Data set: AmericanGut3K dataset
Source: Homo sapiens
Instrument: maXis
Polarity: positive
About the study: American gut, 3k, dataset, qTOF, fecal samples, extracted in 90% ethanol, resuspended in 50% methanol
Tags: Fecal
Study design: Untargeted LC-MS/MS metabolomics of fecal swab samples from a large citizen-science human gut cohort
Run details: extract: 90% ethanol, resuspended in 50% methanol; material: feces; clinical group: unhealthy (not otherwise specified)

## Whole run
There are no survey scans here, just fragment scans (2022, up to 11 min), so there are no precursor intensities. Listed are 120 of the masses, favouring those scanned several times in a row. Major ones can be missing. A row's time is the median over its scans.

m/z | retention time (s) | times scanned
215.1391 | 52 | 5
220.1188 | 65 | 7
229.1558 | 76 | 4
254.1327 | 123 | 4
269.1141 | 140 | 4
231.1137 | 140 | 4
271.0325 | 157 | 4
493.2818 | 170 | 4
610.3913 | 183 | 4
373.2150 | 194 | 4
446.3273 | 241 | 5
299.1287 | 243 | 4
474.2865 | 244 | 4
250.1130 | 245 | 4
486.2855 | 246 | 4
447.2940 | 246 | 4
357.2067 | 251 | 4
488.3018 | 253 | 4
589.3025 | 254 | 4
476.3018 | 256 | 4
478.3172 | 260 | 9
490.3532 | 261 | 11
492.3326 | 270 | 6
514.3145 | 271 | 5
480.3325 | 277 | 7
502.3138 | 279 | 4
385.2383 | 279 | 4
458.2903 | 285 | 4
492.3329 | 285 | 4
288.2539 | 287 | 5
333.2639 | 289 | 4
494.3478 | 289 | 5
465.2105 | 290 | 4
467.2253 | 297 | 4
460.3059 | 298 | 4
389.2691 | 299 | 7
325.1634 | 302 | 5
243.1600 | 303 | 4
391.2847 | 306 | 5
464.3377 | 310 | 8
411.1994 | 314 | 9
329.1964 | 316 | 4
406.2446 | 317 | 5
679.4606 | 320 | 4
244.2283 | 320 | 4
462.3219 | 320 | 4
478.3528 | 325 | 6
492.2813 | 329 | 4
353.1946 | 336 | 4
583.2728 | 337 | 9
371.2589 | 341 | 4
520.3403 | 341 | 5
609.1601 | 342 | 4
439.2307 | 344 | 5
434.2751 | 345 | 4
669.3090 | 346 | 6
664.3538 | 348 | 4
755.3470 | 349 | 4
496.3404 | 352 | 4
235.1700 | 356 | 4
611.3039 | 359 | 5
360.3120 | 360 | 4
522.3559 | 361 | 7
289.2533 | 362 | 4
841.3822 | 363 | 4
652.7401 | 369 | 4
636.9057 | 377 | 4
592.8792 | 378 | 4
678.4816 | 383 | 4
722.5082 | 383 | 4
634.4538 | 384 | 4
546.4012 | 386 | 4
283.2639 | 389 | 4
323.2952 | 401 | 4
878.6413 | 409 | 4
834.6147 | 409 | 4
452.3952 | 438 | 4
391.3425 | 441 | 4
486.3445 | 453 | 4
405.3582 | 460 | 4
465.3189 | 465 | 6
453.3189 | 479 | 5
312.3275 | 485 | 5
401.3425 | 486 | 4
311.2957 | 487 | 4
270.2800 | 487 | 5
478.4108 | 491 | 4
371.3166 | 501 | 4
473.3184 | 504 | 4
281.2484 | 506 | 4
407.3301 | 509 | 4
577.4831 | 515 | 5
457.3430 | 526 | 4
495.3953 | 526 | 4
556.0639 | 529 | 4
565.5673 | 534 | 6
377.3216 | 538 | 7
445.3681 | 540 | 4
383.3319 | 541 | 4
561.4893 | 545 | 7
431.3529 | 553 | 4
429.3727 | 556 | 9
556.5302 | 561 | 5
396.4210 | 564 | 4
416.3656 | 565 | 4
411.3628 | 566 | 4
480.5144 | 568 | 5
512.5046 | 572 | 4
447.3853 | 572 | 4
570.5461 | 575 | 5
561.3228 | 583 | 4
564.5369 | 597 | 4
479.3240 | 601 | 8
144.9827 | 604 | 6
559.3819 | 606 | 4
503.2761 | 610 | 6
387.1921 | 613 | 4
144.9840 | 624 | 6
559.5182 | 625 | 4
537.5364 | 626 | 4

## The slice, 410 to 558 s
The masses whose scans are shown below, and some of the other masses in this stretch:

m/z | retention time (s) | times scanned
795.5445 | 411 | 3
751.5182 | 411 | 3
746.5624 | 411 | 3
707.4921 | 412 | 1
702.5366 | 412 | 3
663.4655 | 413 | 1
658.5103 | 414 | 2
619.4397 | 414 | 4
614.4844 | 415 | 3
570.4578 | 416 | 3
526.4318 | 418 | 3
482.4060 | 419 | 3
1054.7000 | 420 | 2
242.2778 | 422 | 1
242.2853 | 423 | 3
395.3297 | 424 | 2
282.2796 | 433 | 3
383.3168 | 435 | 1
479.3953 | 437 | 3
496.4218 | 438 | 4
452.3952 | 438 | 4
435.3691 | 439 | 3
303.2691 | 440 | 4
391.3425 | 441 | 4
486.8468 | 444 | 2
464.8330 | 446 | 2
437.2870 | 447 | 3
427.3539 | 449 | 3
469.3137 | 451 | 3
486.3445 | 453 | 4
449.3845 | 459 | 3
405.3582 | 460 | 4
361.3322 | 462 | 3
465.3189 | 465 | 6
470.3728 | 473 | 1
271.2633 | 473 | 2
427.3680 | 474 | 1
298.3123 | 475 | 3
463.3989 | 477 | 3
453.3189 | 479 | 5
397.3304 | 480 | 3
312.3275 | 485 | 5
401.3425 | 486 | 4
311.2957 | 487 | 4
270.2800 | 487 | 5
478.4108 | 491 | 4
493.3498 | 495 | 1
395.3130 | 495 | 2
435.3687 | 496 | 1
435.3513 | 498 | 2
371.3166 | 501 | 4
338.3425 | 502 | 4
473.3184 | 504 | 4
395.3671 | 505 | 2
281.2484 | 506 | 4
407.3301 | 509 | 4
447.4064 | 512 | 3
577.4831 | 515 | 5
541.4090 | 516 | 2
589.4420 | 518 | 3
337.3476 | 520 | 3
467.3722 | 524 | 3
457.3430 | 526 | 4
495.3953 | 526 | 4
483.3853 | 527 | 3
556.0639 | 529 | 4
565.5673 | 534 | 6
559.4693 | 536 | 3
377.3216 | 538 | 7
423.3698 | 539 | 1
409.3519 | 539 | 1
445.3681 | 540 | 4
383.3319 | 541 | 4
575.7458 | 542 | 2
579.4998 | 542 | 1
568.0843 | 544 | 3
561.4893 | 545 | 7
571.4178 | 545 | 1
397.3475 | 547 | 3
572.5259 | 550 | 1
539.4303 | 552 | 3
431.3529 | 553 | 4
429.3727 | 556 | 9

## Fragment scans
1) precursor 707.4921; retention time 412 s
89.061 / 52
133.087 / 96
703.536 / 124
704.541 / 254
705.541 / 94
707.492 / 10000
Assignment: Tentative composition C35H72NaO12+. This ion alone may not settle the call.

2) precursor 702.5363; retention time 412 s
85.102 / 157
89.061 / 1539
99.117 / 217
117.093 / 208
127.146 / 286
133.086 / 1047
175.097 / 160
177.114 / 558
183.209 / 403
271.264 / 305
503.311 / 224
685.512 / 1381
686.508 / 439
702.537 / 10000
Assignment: The ion is C35H76NO12+. Estimated probability 0.98. Class: Organooxygen compounds.
Annotated peaks: m/z 85.102 C6H13+ | m/z 89.061 C4H9O2+ | m/z 99.117 C7H15+ | m/z 117.093 C6H13O2+ | m/z 175.097 C8H15O4+ | m/z 177.114 C8H17O4+ | m/z 271.264 C17H35O2+ | m/z 503.311 C22H47O12+ | m/z 685.512 C35H73O12+ (NH3 lost) | m/z 686.508 C34H72NO12+ (CH4 lost) | m/z 702.537 precursor

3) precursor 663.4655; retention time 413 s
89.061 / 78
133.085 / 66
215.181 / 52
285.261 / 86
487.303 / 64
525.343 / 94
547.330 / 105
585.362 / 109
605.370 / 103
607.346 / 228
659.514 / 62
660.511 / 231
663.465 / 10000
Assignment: Tentative composition C33H68NaO11+. This ion alone may not settle the call.

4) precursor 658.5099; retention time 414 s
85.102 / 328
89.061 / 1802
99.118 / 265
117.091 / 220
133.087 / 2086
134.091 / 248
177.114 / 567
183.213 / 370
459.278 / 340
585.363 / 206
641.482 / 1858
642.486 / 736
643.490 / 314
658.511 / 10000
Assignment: The ion is C33H72NO11+. Estimated probability 0.99.
Annotated peaks: m/z 85.102 C6H13+ | m/z 89.061 C4H9O2+ | m/z 99.118 C7H15+ | m/z 117.091 C6H13O2+ | m/z 177.114 C8H17O4+ | m/z 183.213 C13H27+ | m/z 658.511 precursor

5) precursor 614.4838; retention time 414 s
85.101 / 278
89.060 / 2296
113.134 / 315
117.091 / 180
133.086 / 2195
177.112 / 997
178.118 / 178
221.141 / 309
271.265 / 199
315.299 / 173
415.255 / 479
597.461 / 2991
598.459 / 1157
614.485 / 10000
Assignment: The ion is C31H68NO10+. Estimated probability 0.98. Class: Organooxygen compounds.
Annotated peaks: m/z 85.101 C6H13+ | m/z 89.060 C4H9O2+ | m/z 117.091 C6H13O2+ | m/z 177.112 C8H17O4+ | m/z 221.141 C10H21O5+ | m/z 271.265 C17H35O2+ | m/z 415.255 C18H39O10+ | m/z 597.461 C31H65O10+ (NH3 lost) | m/z 598.459 C30H64NO10+ (CH4 lost) | m/z 614.485 precursor

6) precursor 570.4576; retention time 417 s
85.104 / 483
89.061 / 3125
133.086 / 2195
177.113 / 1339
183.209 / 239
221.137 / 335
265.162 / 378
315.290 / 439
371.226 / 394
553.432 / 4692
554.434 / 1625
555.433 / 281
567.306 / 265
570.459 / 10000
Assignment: Ion C29H64NO9+, likely [M+NH4]+ of C29H60O9; structure open. Estimated probability 0.95.
Annotated peaks: m/z 89.061 C4H9O2+ | m/z 177.113 C8H17O4+ | m/z 553.432 C29H61O9+ (NH3 lost) | m/z 570.459 precursor
Candidates for C29H60O9 [M+NH4]+, with the chance of each: CCCCCCCCCCCCCOCCOCCOCCOCCOCCOCCOCCOCCO: 33% | CC(C)CCCCCCCCCCOCCOCCOCCOCCOCCOCCOCCOCCO: 7% | something else: 60%

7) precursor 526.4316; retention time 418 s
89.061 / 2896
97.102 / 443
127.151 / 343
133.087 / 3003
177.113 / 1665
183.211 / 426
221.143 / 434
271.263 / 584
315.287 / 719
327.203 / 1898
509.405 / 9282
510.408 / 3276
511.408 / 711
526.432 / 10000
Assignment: Ion C27H60NO8+, likely [M+NH4]+ of C27H56O8; structure open. Estimated probability 0.91.
Annotated peaks: m/z 97.102 C7H13+ | m/z 183.211 C13H27+ | m/z 271.263 C17H35O2+ | m/z 327.203 C14H31O8+ | m/z 509.405 C27H57O8+ (NH3 lost) | m/z 526.432 precursor
Candidates for C27H56O8 [M+NH4]+, with the chance of each: CCCCCCCCCCCCCOCCOCCOCCOCCOCCOCCOCCO: 23% | CC(C)CCCCCCCCCCOCCOCCOCCOCCOCCOCCOCCO: 16% | something else: 61%

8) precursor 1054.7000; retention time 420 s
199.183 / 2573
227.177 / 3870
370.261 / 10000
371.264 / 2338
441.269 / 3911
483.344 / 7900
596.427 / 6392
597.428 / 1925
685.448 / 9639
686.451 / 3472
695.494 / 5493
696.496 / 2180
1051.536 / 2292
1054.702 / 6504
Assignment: Ion C53H96N7O14+, likely [M+H]+ of C53H95N7O14; structure open. Estimated probability 0.96.
Annotated peaks: m/z 199.183 C11H23N2O+ | m/z 227.177 C12H23N2O2+ | m/z 1054.702 precursor
Candidates for C53H95N7O14 [M+H]+, with the chance of each: Gageostatin B, CCC(C)CC(C)CCCCCC(O)CC(=O)NC(CCC(=O)O)C(=O)NC(CC(C)C)C(=O)NC(CC(C)C)C(=O)NC(C(=O)NC(CC(=O)O)C(=O)NC(CC(C)C)C(=O)NC(CC(C)C)C(=O)O)C(C)C: 10% | CCC(C)CCCCCCCCC(O)CC(=O)NC(CCC(=O)O)C(=O)NC(CC(C)C)C(=O)NC(CC(C)C)C(=O)NC(C(=O)NC(CC(=O)O)C(=O)NC(CC(C)C)C(=O)NC(CC(C)C)C(=O)O)C(C)C: 9% | CC(C)CCCCCCCCCC(O)CC(=O)NC(CCC(=O)O)C(=O)NC(CC(C)C)C(=O)NC(CC(C)C)C(=O)NC(C(=O)NC(CC(=O)O)C(=O)NC(CC(C)C)C(=O)NC(CC(C)C)C(=O)O)C(C)C: 8% | something else: 73%

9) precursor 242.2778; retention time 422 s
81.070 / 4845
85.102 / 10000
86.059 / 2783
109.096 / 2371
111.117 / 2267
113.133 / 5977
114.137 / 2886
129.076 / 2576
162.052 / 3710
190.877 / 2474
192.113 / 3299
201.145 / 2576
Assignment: No confident formula. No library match.

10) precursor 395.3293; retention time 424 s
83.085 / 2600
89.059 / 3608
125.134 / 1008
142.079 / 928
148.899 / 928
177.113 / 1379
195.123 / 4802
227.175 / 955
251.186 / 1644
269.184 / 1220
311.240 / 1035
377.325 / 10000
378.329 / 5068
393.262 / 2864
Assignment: Tentative composition C28H43O+. This scan alone may not settle the call. Some main peaks are unassigned, so the spectrum may be mixed.

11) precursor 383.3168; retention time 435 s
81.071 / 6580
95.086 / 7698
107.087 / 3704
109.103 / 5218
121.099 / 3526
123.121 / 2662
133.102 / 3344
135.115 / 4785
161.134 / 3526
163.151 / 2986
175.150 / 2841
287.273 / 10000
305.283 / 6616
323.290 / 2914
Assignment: Ion C23H43O4+, likely [M+H]+ of C23H42O4; structure open.

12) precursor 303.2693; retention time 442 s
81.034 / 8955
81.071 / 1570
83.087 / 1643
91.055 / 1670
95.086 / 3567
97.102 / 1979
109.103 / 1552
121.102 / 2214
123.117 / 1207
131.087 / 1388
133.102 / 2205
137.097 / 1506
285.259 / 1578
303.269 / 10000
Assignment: The ion is C21H35O+. Estimated probability 1.00.
Annotated peaks: m/z 81.034 C5H5O+ | m/z 81.071 C6H9+ | m/z 83.087 C6H11+ | m/z 91.055 C7H7+ | m/z 95.086 C7H11+ | m/z 97.102 C7H13+ | m/z 109.103 C8H13+ | m/z 121.102 C9H13+ | m/z 123.117 C9H15+ | m/z 131.087 C10H11+ | m/z 137.097 C9H13O+ | m/z 285.259 C21H33+ (H2O lost) | m/z 303.269 precursor
Candidates for C21H34O [M+H]+, with the chance of each: 2-[(8Z,11Z)-heptadeca-8,11-dienyl]furan, CCCCCC=CCC=CCCCCCCCc1ccco1: 11% | something else: 89%

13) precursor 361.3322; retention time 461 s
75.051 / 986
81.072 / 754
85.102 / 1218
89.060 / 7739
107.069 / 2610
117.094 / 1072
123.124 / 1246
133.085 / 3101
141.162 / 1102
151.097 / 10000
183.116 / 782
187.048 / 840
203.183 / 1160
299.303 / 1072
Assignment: Ion C21H45O4+, likely [M+H]+ of C21H44O4; structure open. This scan alone may not settle the call. Estimated probability 0.89.
Annotated peaks: m/z 85.102 C6H13+ | m/z 151.097 C6H15O4+
Candidates for C21H44O4 [M+H]+, with the chance of each: 2-[2-(2-pentadecoxyethoxy)ethoxy]ethanol, CCCCCCCCCCCCCCCOCCOCCOCCO: 32% | 2-[2-[2-(2-methyltetradecan-3-yloxy)ethoxy]ethoxy]ethanol, CCCCCCCCCCCC(OCCOCCOCCO)C(C)C: 3% | something else: 65%

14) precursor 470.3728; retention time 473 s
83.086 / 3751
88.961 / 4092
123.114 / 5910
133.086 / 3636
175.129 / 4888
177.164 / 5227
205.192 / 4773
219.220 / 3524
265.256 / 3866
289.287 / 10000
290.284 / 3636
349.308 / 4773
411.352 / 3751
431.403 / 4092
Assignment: By mass alone: 83.086 C6H11+. Ranked ion formulas (unconfirmed): C25H54NNaO3P+, score 0.18. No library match.

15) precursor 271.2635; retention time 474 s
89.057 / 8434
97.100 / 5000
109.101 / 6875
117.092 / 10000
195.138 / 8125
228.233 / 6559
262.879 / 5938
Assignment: Ion C17H35O2+, likely [M+H]+ of C17H34O2; structure open.

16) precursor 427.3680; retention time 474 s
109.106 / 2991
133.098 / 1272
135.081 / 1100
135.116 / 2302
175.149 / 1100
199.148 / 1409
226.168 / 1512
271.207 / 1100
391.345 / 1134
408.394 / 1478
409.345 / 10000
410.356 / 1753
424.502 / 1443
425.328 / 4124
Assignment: No confident formula. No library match.

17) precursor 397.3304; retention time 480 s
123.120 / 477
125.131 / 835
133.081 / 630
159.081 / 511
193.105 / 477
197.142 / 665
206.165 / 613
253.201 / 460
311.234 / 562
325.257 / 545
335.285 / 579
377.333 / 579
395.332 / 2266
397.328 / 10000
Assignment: No confident formula. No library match.

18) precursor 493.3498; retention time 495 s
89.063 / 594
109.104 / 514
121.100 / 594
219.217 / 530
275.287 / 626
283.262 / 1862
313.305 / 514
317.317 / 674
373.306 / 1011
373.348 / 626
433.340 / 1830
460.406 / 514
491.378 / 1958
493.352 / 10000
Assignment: Tentative composition C27H50NaO6+. This scan alone may not settle the call.

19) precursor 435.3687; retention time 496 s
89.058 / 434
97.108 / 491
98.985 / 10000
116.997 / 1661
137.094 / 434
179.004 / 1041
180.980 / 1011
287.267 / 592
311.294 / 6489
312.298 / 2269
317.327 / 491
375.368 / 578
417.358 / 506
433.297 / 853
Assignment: Tentative composition C24H51O6+. This spectrum alone may not be enough to confirm it. Some main peaks are unassigned, so the spectrum may be mixed.

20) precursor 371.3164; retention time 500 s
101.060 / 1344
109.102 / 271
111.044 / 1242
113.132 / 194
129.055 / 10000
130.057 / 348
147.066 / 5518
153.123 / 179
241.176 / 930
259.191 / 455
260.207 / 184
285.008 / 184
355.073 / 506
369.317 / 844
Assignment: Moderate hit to Di(2-ethylhexyl) adipate, CCCCC(CC)COC(=O)CCCCC(=O)OCC(CC)CCCC; C22H42O4 as [M+H]+. The formula is firmer than the structure.
Annotated peaks: m/z 101.060 C5H9O2+ | m/z 111.044 C6H7O2+ | m/z 129.055 C6H9O3+ | m/z 147.066 C6H11O4+ | m/z 259.191 C14H27O4+

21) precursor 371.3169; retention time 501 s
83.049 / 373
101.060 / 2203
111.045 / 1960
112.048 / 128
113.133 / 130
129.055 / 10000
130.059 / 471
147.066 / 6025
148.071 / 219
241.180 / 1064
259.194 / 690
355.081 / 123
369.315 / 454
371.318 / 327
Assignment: [M+H]+ of Di(2-ethylhexyl) adipate (C22H42O4); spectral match. CCCCC(CC)COC(=O)CCCCC(=O)OCC(CC)CCCC.
Annotated peaks: m/z 101.060 C5H9O2+ | m/z 111.045 C6H7O2+ | m/z 129.055 C6H9O3+ | m/z 147.066 C6H11O4+ | m/z 241.180 C14H25O3+ | m/z 371.318 precursor

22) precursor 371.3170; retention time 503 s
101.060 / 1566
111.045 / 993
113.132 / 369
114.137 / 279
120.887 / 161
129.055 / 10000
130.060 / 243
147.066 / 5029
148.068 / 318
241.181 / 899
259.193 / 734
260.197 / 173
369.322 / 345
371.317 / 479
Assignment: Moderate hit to Di(2-ethylhexyl) adipate, CCCCC(CC)COC(=O)CCCCC(=O)OCC(CC)CCCC; C22H42O4 as [M+H]+. The formula is firmer than the structure.
Annotated peaks: m/z 101.060 C5H9O2+ | m/z 111.045 C6H7O2+ | m/z 129.055 C6H9O3+ | m/z 147.066 C6H11O4+ | m/z 241.181 C14H25O3+ | m/z 259.193 C14H27O4+ | m/z 371.317 precursor

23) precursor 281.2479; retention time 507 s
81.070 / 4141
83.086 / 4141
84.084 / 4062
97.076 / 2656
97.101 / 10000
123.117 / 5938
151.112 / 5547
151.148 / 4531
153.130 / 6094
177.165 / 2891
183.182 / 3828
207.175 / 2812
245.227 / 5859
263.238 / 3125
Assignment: The ion is C18H33O2+. Estimated probability 1.00.
Annotated peaks: m/z 81.070 C6H9+ | m/z 83.086 C6H11+ | m/z 97.101 C7H13+ | m/z 123.117 C9H15+ | m/z 151.112 C10H15O+ | m/z 151.148 C11H19+ | m/z 177.165 C13H21+ | m/z 207.175 C14H23O+ (C4H10O lost) | m/z 245.227 C18H29+ (2 H2O lost) | m/z 263.238 C18H31O+ (H2O lost)

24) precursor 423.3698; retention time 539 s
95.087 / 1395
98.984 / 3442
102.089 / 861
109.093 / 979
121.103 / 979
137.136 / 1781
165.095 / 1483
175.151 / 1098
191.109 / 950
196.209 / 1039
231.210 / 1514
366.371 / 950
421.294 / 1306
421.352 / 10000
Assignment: By mass alone: 95.087 C7H11+. No confident formula. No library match.

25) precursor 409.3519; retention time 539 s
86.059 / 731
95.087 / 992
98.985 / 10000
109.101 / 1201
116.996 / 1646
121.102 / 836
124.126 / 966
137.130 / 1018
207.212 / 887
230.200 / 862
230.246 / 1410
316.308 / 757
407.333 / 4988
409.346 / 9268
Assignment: By mass alone: 121.102 C9H13+, 95.087 C7H11+. No confident formula. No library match.

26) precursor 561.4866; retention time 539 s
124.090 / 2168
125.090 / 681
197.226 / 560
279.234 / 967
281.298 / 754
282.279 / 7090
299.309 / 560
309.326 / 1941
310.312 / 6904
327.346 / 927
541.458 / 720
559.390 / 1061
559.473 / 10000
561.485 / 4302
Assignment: Tentative composition C36H65O4+. This scan alone may not settle the call.

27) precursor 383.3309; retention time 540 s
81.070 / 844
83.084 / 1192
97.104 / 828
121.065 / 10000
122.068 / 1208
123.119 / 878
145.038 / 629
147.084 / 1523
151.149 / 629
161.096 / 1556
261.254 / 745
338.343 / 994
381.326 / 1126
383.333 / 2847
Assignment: Tentative composition C27H43O+. Estimated probability 0.81.
Annotated peaks: m/z 81.070 C6H9+ | m/z 121.065 C8H9O+ | m/z 151.149 C11H19+ | m/z 383.333 precursor
Candidates for C27H42O [M+H]+, with the chance of each: CC(C)CCCC(C)C1CCC2C3CCC4=CC=CC(=O)C4(C)C3CCC12C: 5% | CC(C)CCCC(C)C1CCC2C3CC=C4C(=O)C=CCC4(C)C3CCC12C: 5% | something else: 90%

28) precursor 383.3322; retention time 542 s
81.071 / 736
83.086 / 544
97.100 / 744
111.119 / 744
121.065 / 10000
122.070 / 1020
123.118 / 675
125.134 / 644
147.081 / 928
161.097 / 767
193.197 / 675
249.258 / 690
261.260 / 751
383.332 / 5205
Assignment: The ion is C27H43O+. Estimated probability 0.93.
Annotated peaks: m/z 81.071 C6H9+ | m/z 83.086 C6H11+ | m/z 121.065 C8H9O+ | m/z 123.118 C9H15+ | m/z 125.134 C9H17+ | m/z 147.081 C10H11O+ | m/z 161.097 C11H13O+ | m/z 193.197 C14H25+ | m/z 249.258 C18H33+ | m/z 261.260 C19H33+ | m/z 383.332 precursor

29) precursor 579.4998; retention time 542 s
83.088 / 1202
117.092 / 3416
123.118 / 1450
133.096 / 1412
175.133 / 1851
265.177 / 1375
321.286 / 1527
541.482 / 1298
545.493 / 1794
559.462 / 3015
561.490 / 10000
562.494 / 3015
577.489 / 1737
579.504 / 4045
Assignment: Tentative composition C36H67O5+.

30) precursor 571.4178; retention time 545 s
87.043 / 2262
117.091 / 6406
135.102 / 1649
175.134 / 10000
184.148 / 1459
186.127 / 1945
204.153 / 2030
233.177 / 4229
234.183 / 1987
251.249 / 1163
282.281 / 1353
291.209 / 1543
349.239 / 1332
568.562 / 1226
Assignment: By mass alone: 135.102 C6H15O3+. No confident formula. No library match.

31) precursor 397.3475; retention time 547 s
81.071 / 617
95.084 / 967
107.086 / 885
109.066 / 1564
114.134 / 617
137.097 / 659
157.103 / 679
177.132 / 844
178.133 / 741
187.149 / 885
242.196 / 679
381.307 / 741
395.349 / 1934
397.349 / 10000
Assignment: The ion is C28H45O+. This scan alone may not settle the call.

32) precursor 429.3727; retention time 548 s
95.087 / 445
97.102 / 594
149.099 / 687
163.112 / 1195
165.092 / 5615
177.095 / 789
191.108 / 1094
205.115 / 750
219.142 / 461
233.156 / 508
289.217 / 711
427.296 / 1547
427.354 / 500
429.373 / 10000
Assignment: The ion is C29H49O2+. Estimated probability 0.98.
Annotated peaks: m/z 97.102 C7H13+ | m/z 163.112 C11H15O+ | m/z 165.092 C10H13O2+ | m/z 191.108 C12H15O2+ | m/z 233.156 C15H21O2+ | m/z 289.217 C19H29O2+ | m/z 429.373 precursor

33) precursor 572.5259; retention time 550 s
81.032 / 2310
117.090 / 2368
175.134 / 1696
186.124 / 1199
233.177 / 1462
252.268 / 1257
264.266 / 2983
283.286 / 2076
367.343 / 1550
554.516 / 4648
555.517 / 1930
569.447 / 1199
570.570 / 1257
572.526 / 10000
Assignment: Tentative composition C34H70NO5+.

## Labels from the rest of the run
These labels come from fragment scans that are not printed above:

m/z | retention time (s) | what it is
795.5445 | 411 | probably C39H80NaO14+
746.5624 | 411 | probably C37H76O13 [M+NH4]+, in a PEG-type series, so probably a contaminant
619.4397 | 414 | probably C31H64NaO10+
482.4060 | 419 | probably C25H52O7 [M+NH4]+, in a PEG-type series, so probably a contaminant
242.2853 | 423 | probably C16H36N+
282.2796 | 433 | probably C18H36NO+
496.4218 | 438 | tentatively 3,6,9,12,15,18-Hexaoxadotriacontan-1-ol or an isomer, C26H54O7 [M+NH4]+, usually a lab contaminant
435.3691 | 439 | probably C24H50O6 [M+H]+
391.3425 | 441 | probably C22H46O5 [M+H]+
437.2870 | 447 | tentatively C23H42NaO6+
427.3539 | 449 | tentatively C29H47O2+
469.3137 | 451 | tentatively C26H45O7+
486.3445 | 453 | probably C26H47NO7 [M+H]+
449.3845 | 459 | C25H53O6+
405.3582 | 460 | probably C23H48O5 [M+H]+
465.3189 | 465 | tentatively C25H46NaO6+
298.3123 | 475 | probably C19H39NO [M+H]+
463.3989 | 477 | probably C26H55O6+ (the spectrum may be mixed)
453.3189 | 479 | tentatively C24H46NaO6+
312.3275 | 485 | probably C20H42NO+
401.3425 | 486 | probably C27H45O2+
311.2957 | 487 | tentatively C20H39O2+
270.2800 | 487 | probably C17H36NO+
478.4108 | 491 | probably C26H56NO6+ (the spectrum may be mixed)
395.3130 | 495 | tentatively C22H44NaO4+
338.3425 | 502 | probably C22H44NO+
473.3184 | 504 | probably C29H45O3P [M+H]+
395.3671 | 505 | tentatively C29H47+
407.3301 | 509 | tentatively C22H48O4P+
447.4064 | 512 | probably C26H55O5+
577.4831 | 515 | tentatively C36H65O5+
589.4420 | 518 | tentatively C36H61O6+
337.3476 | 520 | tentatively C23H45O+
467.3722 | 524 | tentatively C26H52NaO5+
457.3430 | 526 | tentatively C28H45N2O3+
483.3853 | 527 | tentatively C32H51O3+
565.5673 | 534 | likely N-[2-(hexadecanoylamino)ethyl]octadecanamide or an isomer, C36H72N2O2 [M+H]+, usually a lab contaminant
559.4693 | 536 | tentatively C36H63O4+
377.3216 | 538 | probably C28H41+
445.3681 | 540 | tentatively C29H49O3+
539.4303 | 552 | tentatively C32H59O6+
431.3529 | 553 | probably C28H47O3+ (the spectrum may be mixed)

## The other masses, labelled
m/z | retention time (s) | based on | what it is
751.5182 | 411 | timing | probably [M+Na]+ of the molecule that gives 746.5624 (C37H76O13), in a PEG-type series, so probably a contaminant
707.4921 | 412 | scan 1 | tentatively C35H72NaO12+
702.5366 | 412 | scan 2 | C35H76NO12+, in a PEG-type series, so probably a contaminant
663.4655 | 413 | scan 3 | tentatively C33H68NaO11+
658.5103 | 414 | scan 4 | C33H72NO11+, in a PEG-type series, so probably a contaminant
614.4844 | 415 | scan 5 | C31H68NO10+, in a PEG-type series, so probably a contaminant
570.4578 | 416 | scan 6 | probably C29H60O9 [M+NH4]+, in a PEG-type series, so probably a contaminant
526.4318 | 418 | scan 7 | probably C27H56O8 [M+NH4]+, in a PEG-type series, so probably a contaminant
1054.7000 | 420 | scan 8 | probably C53H95N7O14 [M+H]+
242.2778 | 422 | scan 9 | no label
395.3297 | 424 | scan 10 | tentatively C28H43O+ (the spectrum may be mixed)
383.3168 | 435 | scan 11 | probably C23H42O4 [M+H]+
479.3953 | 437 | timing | probably [M+H]+ of the molecule that gives 496.4218 (tentatively 3,6,9,12,15,18-Hexaoxadotriacontan-1-ol or an isomer), usually a lab contaminant
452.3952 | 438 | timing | probably [M+NH4]+ of the molecule that gives 435.3691 (C24H50O6)
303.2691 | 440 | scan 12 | C21H35O+
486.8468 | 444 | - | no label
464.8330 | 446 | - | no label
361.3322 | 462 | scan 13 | probably C21H44O4 [M+H]+
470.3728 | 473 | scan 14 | no label
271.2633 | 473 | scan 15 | probably C17H34O2 [M+H]+
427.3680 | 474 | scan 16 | no label
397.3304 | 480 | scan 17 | no label
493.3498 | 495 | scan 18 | tentatively C27H50NaO6+
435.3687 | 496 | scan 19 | tentatively C24H51O6+ (the spectrum may be mixed)
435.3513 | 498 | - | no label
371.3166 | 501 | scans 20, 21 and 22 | putatively Di(2-ethylhexyl) adipate, C22H42O4 [M+H]+, usually a lab contaminant
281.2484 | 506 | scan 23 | C18H33O2+
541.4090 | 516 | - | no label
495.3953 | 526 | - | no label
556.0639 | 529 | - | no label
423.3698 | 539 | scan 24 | no label
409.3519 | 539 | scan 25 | no label
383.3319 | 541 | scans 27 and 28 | tentatively C27H43O+
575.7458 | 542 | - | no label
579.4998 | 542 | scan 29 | tentatively C36H67O5+
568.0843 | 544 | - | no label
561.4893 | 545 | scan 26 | tentatively C36H65O4+
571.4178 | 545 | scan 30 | no label
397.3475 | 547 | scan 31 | probably C28H45O+
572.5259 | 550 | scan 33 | tentatively C34H70NO5+
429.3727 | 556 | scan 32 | C29H49O2+

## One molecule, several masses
- At 411 s, 2 masses probably come from one molecule, C37H76O13, in a PEG-type series, so probably a contaminant: 746.5624 [M+NH4]+ and 751.5182 [M+Na]+.
- At 438 s, 2 masses probably come from one molecule, tentatively 3,6,9,12,15,18-Hexaoxadotriacontan-1-ol or an isomer (C26H54O7), usually a lab contaminant: 496.4218 [M+NH4]+ and 479.3953 [M+H]+.
- At 439 s, 2 masses probably come from one molecule, C24H50O6: 435.3691 [M+H]+ and 452.3952 [M+NH4]+.